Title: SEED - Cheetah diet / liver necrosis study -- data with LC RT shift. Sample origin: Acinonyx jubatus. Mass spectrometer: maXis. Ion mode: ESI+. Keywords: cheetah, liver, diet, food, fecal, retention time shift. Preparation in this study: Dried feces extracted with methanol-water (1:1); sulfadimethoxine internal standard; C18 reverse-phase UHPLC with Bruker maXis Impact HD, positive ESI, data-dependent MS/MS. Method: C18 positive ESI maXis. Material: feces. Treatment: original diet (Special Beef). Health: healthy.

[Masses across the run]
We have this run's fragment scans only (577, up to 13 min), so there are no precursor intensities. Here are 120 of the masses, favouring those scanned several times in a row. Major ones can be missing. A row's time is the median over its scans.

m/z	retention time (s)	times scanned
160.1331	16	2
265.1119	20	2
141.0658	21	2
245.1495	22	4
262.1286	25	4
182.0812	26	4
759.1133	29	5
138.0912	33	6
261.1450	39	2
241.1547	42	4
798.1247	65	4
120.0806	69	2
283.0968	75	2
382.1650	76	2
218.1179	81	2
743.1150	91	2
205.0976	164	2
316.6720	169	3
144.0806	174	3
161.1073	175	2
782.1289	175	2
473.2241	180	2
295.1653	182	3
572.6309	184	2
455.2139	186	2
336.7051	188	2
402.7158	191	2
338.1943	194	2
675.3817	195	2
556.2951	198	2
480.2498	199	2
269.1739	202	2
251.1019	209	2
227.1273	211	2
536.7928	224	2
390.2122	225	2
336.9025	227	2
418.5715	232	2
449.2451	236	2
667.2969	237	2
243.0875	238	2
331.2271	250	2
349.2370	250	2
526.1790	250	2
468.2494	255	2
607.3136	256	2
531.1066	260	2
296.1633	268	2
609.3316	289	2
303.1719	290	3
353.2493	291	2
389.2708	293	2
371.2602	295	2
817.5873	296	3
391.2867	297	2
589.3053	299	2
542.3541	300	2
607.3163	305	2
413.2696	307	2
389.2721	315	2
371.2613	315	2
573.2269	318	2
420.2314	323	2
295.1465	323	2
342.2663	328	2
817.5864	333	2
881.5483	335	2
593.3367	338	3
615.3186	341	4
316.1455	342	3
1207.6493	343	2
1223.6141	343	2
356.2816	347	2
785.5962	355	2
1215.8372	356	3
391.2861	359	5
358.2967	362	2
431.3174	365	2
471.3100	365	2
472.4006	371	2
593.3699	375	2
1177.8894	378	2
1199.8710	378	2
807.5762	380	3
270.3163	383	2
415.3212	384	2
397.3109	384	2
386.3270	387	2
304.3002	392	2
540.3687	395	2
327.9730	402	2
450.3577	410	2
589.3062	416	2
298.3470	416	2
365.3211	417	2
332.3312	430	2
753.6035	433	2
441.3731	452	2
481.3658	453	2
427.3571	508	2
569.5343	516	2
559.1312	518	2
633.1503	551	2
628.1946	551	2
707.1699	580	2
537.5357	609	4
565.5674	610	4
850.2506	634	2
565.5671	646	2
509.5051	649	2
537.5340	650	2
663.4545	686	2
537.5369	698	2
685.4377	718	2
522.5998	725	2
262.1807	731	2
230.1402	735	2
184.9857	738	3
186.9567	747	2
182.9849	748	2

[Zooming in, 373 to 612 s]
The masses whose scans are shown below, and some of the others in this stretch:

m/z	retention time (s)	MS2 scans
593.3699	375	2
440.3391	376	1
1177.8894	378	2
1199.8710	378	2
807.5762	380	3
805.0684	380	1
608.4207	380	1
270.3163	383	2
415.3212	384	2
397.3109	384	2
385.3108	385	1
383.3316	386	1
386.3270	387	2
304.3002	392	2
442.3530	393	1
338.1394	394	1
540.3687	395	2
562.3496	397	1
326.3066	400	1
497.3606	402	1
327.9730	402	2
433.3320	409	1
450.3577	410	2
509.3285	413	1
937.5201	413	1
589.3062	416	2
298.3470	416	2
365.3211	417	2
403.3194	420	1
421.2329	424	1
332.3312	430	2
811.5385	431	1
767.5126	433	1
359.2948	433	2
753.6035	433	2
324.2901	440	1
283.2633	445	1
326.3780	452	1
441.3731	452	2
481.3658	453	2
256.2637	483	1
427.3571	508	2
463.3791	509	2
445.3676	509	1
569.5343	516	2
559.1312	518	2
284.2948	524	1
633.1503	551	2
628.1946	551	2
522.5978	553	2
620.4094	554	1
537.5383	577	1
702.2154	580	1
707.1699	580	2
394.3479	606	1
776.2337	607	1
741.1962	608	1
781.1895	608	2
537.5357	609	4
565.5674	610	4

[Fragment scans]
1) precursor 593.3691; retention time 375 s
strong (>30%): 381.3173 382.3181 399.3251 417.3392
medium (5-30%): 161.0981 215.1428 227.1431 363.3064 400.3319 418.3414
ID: Likely formula C33H52O9 ([M+H]+, ion C33H53O9+).
Peak formulas, by exact mass: 417.3392 C27H45O3+; 399.3251 C27H43O2+; 381.3173 C27H41O+; 363.3064 C27H39+; 227.1431 C16H19O+; 215.1428 C15H19O+

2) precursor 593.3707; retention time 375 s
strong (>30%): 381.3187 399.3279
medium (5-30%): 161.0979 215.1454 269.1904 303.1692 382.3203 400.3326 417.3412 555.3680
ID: Likely formula C33H52O9 ([M+H]+, ion C33H53O9+).
Peak formulas, by exact mass: 399.3279 C27H43O2+; 381.3187 C27H41O+; 269.1904 C19H25O+

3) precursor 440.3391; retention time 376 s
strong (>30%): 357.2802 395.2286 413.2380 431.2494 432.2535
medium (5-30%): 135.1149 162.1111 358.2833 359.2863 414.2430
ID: Tentative composition C25H46NO5+. The call may need more than this one scan. Some main peaks are unassigned, so the spectrum may be mixed.

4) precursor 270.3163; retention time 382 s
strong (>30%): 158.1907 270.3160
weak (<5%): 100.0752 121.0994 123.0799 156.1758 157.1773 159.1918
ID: [M]+ of C18H40N, probably Dimethyldioctylammonium, CCCCCCCC[N+](C)(C)CCCCCCCC. Likely class: Organonitrogen compounds.
Peak formulas, by exact mass: 270.3160 C18H40N+ precursor; 158.1907 C10H24N+; 156.1758 C10H22N+
Chance of each structure for C18H40N [M]+: Dimethyldioctylammonium, CCCCCCCC[N+](C)(C)CCCCCCCC: 0.83; not listed: 0.17

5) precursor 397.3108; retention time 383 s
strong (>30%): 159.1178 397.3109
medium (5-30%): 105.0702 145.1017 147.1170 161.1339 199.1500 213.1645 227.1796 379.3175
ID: Likely formula C27H44O4 ([M+H-2H2O]+, ion C27H41O2+). Likely class: Steroids and steroid derivatives.
Peak formulas, by exact mass: 397.3109 C27H41O2+ precursor; 227.1796 C17H23+; 213.1645 C16H21+; 199.1500 C15H19+; 161.1339 C12H17+; 159.1178 C12H15+; 147.1170 C11H15+; 145.1017 C11H13+; 105.0702 C8H9+

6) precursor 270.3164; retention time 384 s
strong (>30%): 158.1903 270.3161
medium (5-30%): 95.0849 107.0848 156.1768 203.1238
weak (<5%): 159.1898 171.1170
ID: [M]+ of C18H40N, probably Dimethyldioctylammonium, CCCCCCCC[N+](C)(C)CCCCCCCC. Likely class: Organonitrogen compounds.
Peak formulas, by exact mass: 270.3161 C18H40N+ precursor; 158.1903 C10H24N+
Chance of each structure for C18H40N [M]+: Dimethyldioctylammonium, CCCCCCCC[N+](C)(C)CCCCCCCC: 0.81; not listed: 0.19

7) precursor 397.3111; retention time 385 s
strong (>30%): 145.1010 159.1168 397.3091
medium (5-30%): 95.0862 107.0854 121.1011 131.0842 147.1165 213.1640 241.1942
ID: Likely formula C27H44O4 ([M+H-2H2O]+, ion C27H41O2+). Likely class: Steroids and steroid derivatives.
Peak formulas, by exact mass: 397.3091 C27H41O2+ precursor; 241.1942 C18H25+; 213.1640 C16H21+; 159.1168 C12H15+; 147.1165 C11H15+; 145.1010 C11H13+; 131.0842 C10H11+; 121.1011 C9H13+; 107.0854 C8H11+; 95.0862 C7H11+

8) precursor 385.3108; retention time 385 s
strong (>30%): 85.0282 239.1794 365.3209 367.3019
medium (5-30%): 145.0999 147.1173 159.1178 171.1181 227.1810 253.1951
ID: Mass differences fit H2O to 367.3019. Low-mass fragments fit 159.1178 C12H15+, 147.1173 C11H15+.

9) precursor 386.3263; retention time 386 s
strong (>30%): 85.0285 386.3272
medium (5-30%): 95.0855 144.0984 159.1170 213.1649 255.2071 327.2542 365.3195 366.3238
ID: Tentative composition C22H44NO4+. Likely class: Fatty Acyls.
Peak formulas, by exact mass: 386.3272 C22H44NO4+ precursor; 327.2542 C19H35O4+ loss of C3H9N; 159.1170 C12H15+; 95.0855 C7H11+; 85.0285 C4H5O2+

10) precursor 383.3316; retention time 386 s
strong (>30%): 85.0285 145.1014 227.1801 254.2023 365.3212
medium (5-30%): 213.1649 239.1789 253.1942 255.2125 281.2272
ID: Likely formula C27H46O3 ([M+H-2H2O]+, ion C27H43O+). Likely class: Steroids and steroid derivatives.
Peak formulas, by exact mass: 365.3212 C27H41+ loss of H2O; 281.2272 C21H29+; 255.2125 C19H27+; 253.1942 C19H25+; 239.1789 C18H23+; 227.1801 C17H23+; 213.1649 C16H21+; 145.1014 C11H13+

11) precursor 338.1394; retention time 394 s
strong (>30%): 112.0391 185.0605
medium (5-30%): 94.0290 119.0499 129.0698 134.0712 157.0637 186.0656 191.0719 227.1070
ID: Ion formula C20H20NO4+; adduct and structure open. Likely class: Benzene and substituted derivatives.
Peak formulas, by exact mass: 227.1070 C15H15O2+; 191.0719 C11H11O3+; 185.0605 C12H9O2+; 157.0637 C11H9O+; 129.0698 C10H9+; 119.0499 C8H7O+; 112.0391 C5H6NO2+; 94.0290 C5H4NO+

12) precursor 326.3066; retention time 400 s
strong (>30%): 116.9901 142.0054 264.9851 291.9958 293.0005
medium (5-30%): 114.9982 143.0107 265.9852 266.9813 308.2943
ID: Tentative composition C20H40NO2+. Some main peaks are unassigned, so the spectrum may be mixed.

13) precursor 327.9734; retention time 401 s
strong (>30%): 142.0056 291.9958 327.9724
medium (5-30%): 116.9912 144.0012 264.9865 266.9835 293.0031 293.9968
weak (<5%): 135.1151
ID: Likely formula C9H5Cl2F6NO ([M+H]+, ion C9H6Cl2F6NO+).
Peak formulas, by exact mass: 327.9724 C9H6Cl2F6NO+ precursor; 291.9958 C9H5ClF6NO+ loss of HCl; 264.9865 C8H4ClF6O+ loss of CH2ClN; 142.0056 C6H5ClNO+
Chance of each structure for C9H5Cl2F6NO [M+H]+: 2,5-dichloro-4-(1,1,2,3,3,3-hexafluoropropoxy)aniline, Nc1cc(Cl)c(OC(F)(F)C(F)C(F)(F)F)cc1Cl: 0.48; Nc1c(Cl)cc(OC(F)(F)C(F)C(F)(F)F)cc1Cl (in silico): 0.03; not listed: 0.49

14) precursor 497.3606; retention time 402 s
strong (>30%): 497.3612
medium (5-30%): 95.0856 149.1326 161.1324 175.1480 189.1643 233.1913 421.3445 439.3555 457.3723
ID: Likely formula C30H50O4 ([M+Na]+, ion C30H50NaO4+).
Peak formulas, by exact mass: 497.3612 C30H50NaO4+ precursor; 457.3723 C30H49O3+ loss of HNaO; 233.1913 C16H25O+; 189.1643 C14H21+; 175.1480 C13H19+; 161.1324 C12H17+; 149.1326 C11H17+; 95.0856 C7H11+

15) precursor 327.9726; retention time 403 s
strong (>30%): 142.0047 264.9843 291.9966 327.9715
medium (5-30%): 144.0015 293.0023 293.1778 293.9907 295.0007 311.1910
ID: Tentative composition C9H6Cl2F6NO+.
Peak formulas, by exact mass: 327.9715 C9H6Cl2F6NO+ precursor; 291.9966 C9H5ClF6NO+ loss of HCl; 264.9843 C8H4ClF6O+ loss of CH2ClN; 142.0047 C6H5ClNO+
Chance of each structure for C9H5Cl2F6NO [M+H]+: 2,5-dichloro-4-(1,1,2,3,3,3-hexafluoropropoxy)aniline, Nc1cc(Cl)c(OC(F)(F)C(F)C(F)(F)F)cc1Cl: 0.44; not listed: 0.56

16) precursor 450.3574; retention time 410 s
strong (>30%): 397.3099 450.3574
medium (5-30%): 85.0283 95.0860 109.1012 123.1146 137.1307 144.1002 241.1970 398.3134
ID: Ion formula C27H48NO4+; adduct and structure open. A better scan would help confirm this.
Peak formulas, by exact mass: 450.3574 C27H48NO4+ precursor; 397.3099 C27H41O2+ loss of 2 H2O + NH3; 241.1970 C18H25+; 109.1012 C8H13+; 95.0860 C7H11+; 85.0283 C4H5O2+

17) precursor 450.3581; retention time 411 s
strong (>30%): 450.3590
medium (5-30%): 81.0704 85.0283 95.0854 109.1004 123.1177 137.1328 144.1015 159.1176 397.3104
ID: Tentative composition C27H48NO4+.
Peak formulas, by exact mass: 450.3590 C27H48NO4+ precursor; 397.3104 C27H41O2+ loss of 2 H2O + NH3; 159.1176 C12H15+; 144.1015 C7H14NO2+; 137.1328 C10H17+; 123.1177 C9H15+; 109.1004 C8H13+; 95.0854 C7H11+; 85.0283 C4H5O2+; 81.0704 C6H9+
Chance of each structure for C27H44O4 [M+NH4]+: Calcitetrol, C=C1C(=CC=C2CCCC3(C)C2CCC3C(C)CCC(O)C(C)(C)O)CC(O)CC1O: 0.11; 3beta,7alpha-Dihydroxy-5-cholestenoate, CC(CCCC(C)C1CCC2C3C(O)C=C4CC(O)CCC4(C)C3CCC12C)C(=O)O: 0.05; not listed: 0.84

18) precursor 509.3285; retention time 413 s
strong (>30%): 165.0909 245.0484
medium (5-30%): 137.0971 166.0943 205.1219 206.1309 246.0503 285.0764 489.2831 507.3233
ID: Likely formula C29H48O5S ([M+H]+, ion C29H49O5S+).
Peak formulas, by exact mass: 285.0764 C13H17O5S+; 245.0484 C10H13O5S+; 205.1219 C13H17O2+; 165.0909 C10H13O2+; 137.0971 C9H13O+
Chance of each structure for C29H48O5S [M+H]+: Cc1c(C)c2c(c(C)c1OS(=O)(=O)O)CCC(C)(C=CCC(C)CCCC(C)CCCC(C)C)O2 (in silico): 0.10; not listed: 0.90

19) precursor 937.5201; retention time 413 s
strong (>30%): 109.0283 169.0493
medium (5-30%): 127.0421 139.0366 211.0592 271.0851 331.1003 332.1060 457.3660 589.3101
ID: Likely formula C49H76O17 ([M+H]+, ion C49H77O17+). Likely class: Prenol lipids.
Peak formulas, by exact mass: 589.3101 C25H49O15+; 457.3660 C30H49O3+; 331.1003 C14H19O9+; 211.0592 C10H11O5+; 169.0493 C8H9O4+; 109.0283 C6H5O2+

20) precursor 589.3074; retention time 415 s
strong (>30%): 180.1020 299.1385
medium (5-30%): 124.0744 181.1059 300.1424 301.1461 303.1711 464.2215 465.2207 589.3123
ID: [M+H]+ of C33H40N4O6; a weak lead is C=CC1=C(C)C(Cc2[nH]c(Cc3[nH]c(C=C4NC(=O)C(C)=C4CC)c(C)c3CCC(=O)O)c(CCC(=O)O)c2C)NC1=O or something close to it. Likely class: Tetrapyrroles and derivatives.
Peak formulas, by exact mass: 465.2207 C30H29N2O3+; 303.1711 C17H23N2O3+; 299.1385 C17H19N2O3+; 180.1020 C10H14NO2+

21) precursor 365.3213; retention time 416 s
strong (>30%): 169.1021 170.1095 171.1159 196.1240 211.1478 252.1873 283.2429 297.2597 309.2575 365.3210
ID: Tentative composition C27H41+.
Peak formulas, by exact mass: 365.3210 C27H41+ precursor; 309.2575 C23H33+ loss of C4H8; 297.2597 C22H33+ loss of C5H8; 283.2429 C21H31+ loss of C6H10; 211.1478 C16H19+; 171.1159 C13H15+; 169.1021 C13H13+
Chance of each structure: Cc1cc2c(c3c1C(C(C)CCCC(C)C)CC3)CCC1CC(O)CCC21C as [M+H-H2O]+: 0.09; Cc1c2c(cc3c1CCC1(C)C3CCC1C(C)CCCC(C)C)C=CCC2 as [M+H]+: 0.05; not listed: 0.86

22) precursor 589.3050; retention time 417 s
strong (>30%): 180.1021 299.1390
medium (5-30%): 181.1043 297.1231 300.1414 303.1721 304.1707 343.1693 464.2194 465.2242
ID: [M+H]+ of C33H40N4O6; a weak lead is C=CC1=C(C)C(Cc2[nH]c(Cc3[nH]c(C=C4NC(=O)C(C)=C4CC)c(C)c3CCC(=O)O)c(CCC(=O)O)c2C)NC1=O or something close to it. Likely class: Tetrapyrroles and derivatives.
Peak formulas, by exact mass: 465.2242 C28H33O6+; 343.1693 C24H23O2+; 304.1707 C21H22NO+; 299.1390 C17H19N2O3+; 297.1231 C17H17N2O3+; 180.1021 C10H14NO2+

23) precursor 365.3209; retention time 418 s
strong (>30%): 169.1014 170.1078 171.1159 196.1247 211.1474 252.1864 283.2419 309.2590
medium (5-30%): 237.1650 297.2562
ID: Tentative composition C27H41+.
Peak formulas, by exact mass: 309.2590 C23H33+ loss of C4H8; 297.2562 C22H33+ loss of C5H8; 283.2419 C21H31+ loss of C6H10; 237.1650 C18H21+; 211.1474 C16H19+; 171.1159 C13H15+; 169.1014 C13H13+
Chance of each structure: Cc1cc2c(c3c1C(C(C)CCCC(C)C)CC3)CCC1CC(O)CCC21C as [M+H-H2O]+: 0.09; Cc1c2c(cc3c1CCC1(C)C3CCC1C(C)CCCC(C)C)C=CCC2 as [M+H]+: 0.05; not listed: 0.86

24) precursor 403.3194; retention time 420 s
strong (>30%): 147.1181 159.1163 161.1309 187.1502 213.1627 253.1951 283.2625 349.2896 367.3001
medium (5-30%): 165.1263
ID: Tentative composition C26H43O3+.
Peak formulas, by exact mass: 367.3001 C26H39O+ loss of 2 H2O; 349.2896 C26H37+ loss of 3 H2O; 283.2625 C18H35O2+; 213.1627 C16H21+; 165.1263 C11H17O+; 159.1163 C12H15+; 147.1181 C11H15+

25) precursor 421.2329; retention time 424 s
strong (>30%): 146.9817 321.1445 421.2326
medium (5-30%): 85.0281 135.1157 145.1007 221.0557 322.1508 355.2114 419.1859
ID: Likely formula C18H39O7P ([M+Na]+, ion C18H39NaO7P+). Likely class: Organic phosphoric acids and derivatives.
Peak formulas, by exact mass: 421.2326 C18H39NaO7P+ precursor; 321.1445 C12H27NaO6P+; 146.9817 C2H5NaO4P+; 145.1007 C11H13+; 85.0281 C4H5O2+
Chance of each structure for C18H39O7P [M+Na]+: Tri(butoxyethyl)phosphate, CCCCOCCOP(=O)(OCCOCCCC)OCCOCCCC: 0.16; not listed: 0.84

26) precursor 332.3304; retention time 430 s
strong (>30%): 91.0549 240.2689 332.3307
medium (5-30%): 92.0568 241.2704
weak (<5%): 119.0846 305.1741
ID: Likely Benzyl-dimethyl-tetradecylammonium, CCCCCCCCCCCCCC[N+](C)(C)Cc1ccccc1 or a close isomer (C23H42N, [M]+). Likely class: Benzene and substituted derivatives. A better scan would help confirm this.
Peak formulas, by exact mass: 332.3307 C23H42N+ precursor; 240.2689 C16H34N+ loss of C7H8; 119.0846 C9H11+; 91.0549 C7H7+

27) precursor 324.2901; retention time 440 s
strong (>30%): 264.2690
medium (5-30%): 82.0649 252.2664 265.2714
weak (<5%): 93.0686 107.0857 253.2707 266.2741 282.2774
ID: Probably Cer 20:1;O2, C20H39NO3, as [M+H-H2O]+.
Peak formulas, by exact mass: 264.2690 C18H34N+ loss of C2H4O2; 252.2664 C17H34N+ loss of C3H4O2; 82.0649 C5H8N+

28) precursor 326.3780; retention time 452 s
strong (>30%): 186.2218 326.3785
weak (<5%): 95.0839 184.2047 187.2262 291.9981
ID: Likely Didecyl-dimethylammonium, CCCCCCCCCC[N+](C)(C)CCCCCCCCCC or a close isomer (C22H48N, [M]+). Likely class: Organonitrogen compounds.
Peak formulas, by exact mass: 326.3785 C22H48N+ precursor; 186.2218 C12H28N+; 184.2047 C12H26N+
Chance of each structure for C22H48N [M]+: Didecyl-dimethylammonium, CCCCCCCCCC[N+](C)(C)CCCCCCCCCC: 0.48; not listed: 0.52

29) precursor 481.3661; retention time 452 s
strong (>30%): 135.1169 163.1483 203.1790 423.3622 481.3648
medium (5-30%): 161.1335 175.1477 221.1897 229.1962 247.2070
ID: Likely formula C30H50O3 ([M+Na]+, ion C30H50NaO3+).
Peak formulas, by exact mass: 481.3648 C30H50NaO3+ precursor; 247.2070 C17H27O+; 229.1962 C17H25+; 175.1477 C13H19+; 163.1483 C12H19+; 161.1335 C12H17+; 135.1169 C10H15+

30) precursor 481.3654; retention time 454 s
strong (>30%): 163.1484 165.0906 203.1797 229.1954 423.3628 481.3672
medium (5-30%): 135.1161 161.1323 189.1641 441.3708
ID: Likely formula C30H50O3 ([M+Na]+, ion C30H50NaO3+). A better scan would help confirm this.
Peak formulas, by exact mass: 481.3672 C30H50NaO3+ precursor; 229.1954 C17H25+; 203.1797 C15H23+; 189.1641 C14H21+; 165.0906 C10H13O2+; 163.1484 C12H19+; 161.1323 C12H17+; 135.1161 C10H15+

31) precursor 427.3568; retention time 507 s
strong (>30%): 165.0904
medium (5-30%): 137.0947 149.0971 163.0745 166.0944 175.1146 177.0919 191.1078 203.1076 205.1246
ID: Likely formula C29H46O2 ([M+H]+, ion C29H47O2+). Likely class: Prenol lipids. A better scan would help confirm this.
Peak formulas, by exact mass: 203.1076 C13H15O2+; 191.1078 C12H15O2+; 177.0919 C11H13O2+; 165.0904 C10H13O2+; 163.0745 C10H11O2+; 149.0971 C10H13O+; 137.0947 C9H13O+

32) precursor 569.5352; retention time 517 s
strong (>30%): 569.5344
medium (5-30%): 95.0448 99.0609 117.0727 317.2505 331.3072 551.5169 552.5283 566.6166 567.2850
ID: Tentative composition C39H69O2+. A better scan would help confirm this.

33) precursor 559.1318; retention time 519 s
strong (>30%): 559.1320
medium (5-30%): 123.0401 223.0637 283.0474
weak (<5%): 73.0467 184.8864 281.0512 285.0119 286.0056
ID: Reads as siloxane background ion.

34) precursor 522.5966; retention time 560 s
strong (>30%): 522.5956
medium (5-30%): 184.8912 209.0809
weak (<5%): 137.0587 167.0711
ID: Tentative composition C36H76N+.

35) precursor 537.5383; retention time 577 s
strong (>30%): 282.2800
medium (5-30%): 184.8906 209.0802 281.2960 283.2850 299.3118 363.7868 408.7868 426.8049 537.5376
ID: [M+H]+ of C34H68N2O2; a weak lead is N-[2-(hexadecanoylamino)ethyl]hexadecanamide, CCCCCCCCCCCCCCCC(=O)NCCNC(=O)CCCCCCCCCCCCCCC or something close to it. Likely class: Fatty Acyls.
Peak formulas, by exact mass: 537.5376 C34H69N2O2+ precursor; 282.2800 C18H36NO+; 281.2960 C18H37N2+

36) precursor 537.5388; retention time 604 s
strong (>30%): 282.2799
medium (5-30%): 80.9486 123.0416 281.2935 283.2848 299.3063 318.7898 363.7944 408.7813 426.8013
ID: [M+H]+ of C34H68N2O2; a weak lead is N-[2-(hexadecanoylamino)ethyl]hexadecanamide, CCCCCCCCCCCCCCCC(=O)NCCNC(=O)CCCCCCCCCCCCCCC or something close to it. Likely class: Fatty Acyls.
Peak formulas, by exact mass: 299.3063 C18H39N2O+; 282.2799 C18H36NO+; 281.2935 C18H37N2+

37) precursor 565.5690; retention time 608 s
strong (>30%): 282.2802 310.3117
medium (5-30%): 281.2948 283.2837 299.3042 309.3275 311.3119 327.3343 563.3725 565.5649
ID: Likely N-[2-(hexadecanoylamino)ethyl]octadecanamide, CCCCCCCCCCCCCCCCCC(=O)NCCNC(=O)CCCCCCCCCCCCCCC or a close isomer (C36H72N2O2, [M+H]+). Likely class: Fatty Acyls.
Peak formulas, by exact mass: 565.5649 C36H73N2O2+ precursor; 327.3343 C20H43N2O+; 310.3117 C20H40NO+; 309.3275 C20H41N2+; 299.3042 C18H39N2O+; 282.2802 C18H36NO+; 281.2948 C18H37N2+

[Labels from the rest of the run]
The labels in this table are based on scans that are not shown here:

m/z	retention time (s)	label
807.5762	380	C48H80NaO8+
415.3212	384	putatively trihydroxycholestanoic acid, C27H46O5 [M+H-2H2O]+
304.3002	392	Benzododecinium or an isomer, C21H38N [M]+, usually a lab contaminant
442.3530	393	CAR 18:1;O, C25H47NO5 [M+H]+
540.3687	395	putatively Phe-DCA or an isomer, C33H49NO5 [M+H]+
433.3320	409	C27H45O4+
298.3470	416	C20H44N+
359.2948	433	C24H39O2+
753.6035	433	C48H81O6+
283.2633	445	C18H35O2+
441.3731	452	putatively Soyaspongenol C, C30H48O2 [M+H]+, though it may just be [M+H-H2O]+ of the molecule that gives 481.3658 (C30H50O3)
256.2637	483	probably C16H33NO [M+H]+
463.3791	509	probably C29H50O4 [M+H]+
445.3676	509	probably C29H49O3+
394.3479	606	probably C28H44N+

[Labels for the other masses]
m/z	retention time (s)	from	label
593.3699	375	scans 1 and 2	probably C33H52O9 [M+H]+
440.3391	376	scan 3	tentatively C25H46NO5+ (the spectrum may be mixed)
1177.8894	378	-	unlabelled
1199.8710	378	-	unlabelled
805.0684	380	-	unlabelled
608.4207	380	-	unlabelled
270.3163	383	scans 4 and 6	likely Dimethyldioctylammonium, C18H40N [M]+, usually a lab contaminant
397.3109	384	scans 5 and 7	probably C27H44O4 [M+H-2H2O]+
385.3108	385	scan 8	unlabelled
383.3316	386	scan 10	probably C27H46O3 [M+H-2H2O]+
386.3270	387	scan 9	tentatively C22H44NO4+
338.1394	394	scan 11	C20H20NO4+
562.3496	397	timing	probably [M+Na]+ of the molecule that gives 540.3687 (putatively Phe-DCA or an isomer)
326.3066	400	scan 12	tentatively C20H40NO2+ (the spectrum may be mixed)
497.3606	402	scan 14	probably C30H50O4 [M+Na]+
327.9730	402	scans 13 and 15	probably C9H5Cl2F6NO [M+H]+
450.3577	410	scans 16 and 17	probably C27H48NO4+
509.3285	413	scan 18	probably C29H48O5S [M+H]+
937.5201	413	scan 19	probably C49H76O17 [M+H]+
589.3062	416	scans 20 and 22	tentatively C=CC1=C(C)C(Cc2[nH]c(Cc3[nH]c(C=C4NC(=O)C(C)=C4CC)c(C)c3CCC(=O)O)c(CCC(=O)O)c2C)NC1=O or an isomer, C33H40N4O6 [M+H]+
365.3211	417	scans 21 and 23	tentatively C27H41+
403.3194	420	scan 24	tentatively C26H43O3+
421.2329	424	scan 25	probably C18H39O7P [M+Na]+
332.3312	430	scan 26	likely Benzyl-dimethyl-tetradecylammonium or an isomer, C23H42N [M]+, usually a lab contaminant
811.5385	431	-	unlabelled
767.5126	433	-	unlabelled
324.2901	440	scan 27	likely Cer 20:1;O2, C20H39NO3 [M+H-H2O]+
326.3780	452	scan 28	likely Didecyl-dimethylammonium or an isomer, C22H48N [M]+, usually a lab contaminant
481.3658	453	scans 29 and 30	probably C30H50O3 [M+Na]+
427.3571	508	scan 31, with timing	probably [M+H-2H2O]+ of the molecule that gives 463.3791 (C29H50O4)
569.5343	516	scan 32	tentatively C39H69O2+
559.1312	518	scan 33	probably a siloxane background ion
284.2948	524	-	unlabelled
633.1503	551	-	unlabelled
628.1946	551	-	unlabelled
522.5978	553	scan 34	tentatively C36H76N+
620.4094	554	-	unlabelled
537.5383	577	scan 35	tentatively N-[2-(hexadecanoylamino)ethyl]hexadecanamide or an isomer, C34H68N2O2 [M+H]+, usually a lab contaminant
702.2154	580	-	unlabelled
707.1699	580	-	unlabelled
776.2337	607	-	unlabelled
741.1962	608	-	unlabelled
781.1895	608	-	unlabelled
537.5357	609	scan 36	tentatively N-[2-(hexadecanoylamino)ethyl]hexadecanamide or an isomer, C34H68N2O2 [M+H]+, usually a lab contaminant
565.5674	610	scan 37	likely N-[2-(hexadecanoylamino)ethyl]octadecanamide or an isomer, C36H72N2O2 [M+H]+, usually a lab contaminant

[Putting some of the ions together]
- At 395 s, 2 masses probably come from one molecule, putatively Phe-DCA or an isomer (C33H49NO5): 540.3687 [M+H]+ and 562.3496 [M+Na]+.
- At 509 s, 2 masses probably come from one molecule, C29H50O4: 463.3791 [M+H]+ and 427.3571 [M+H-2H2O]+.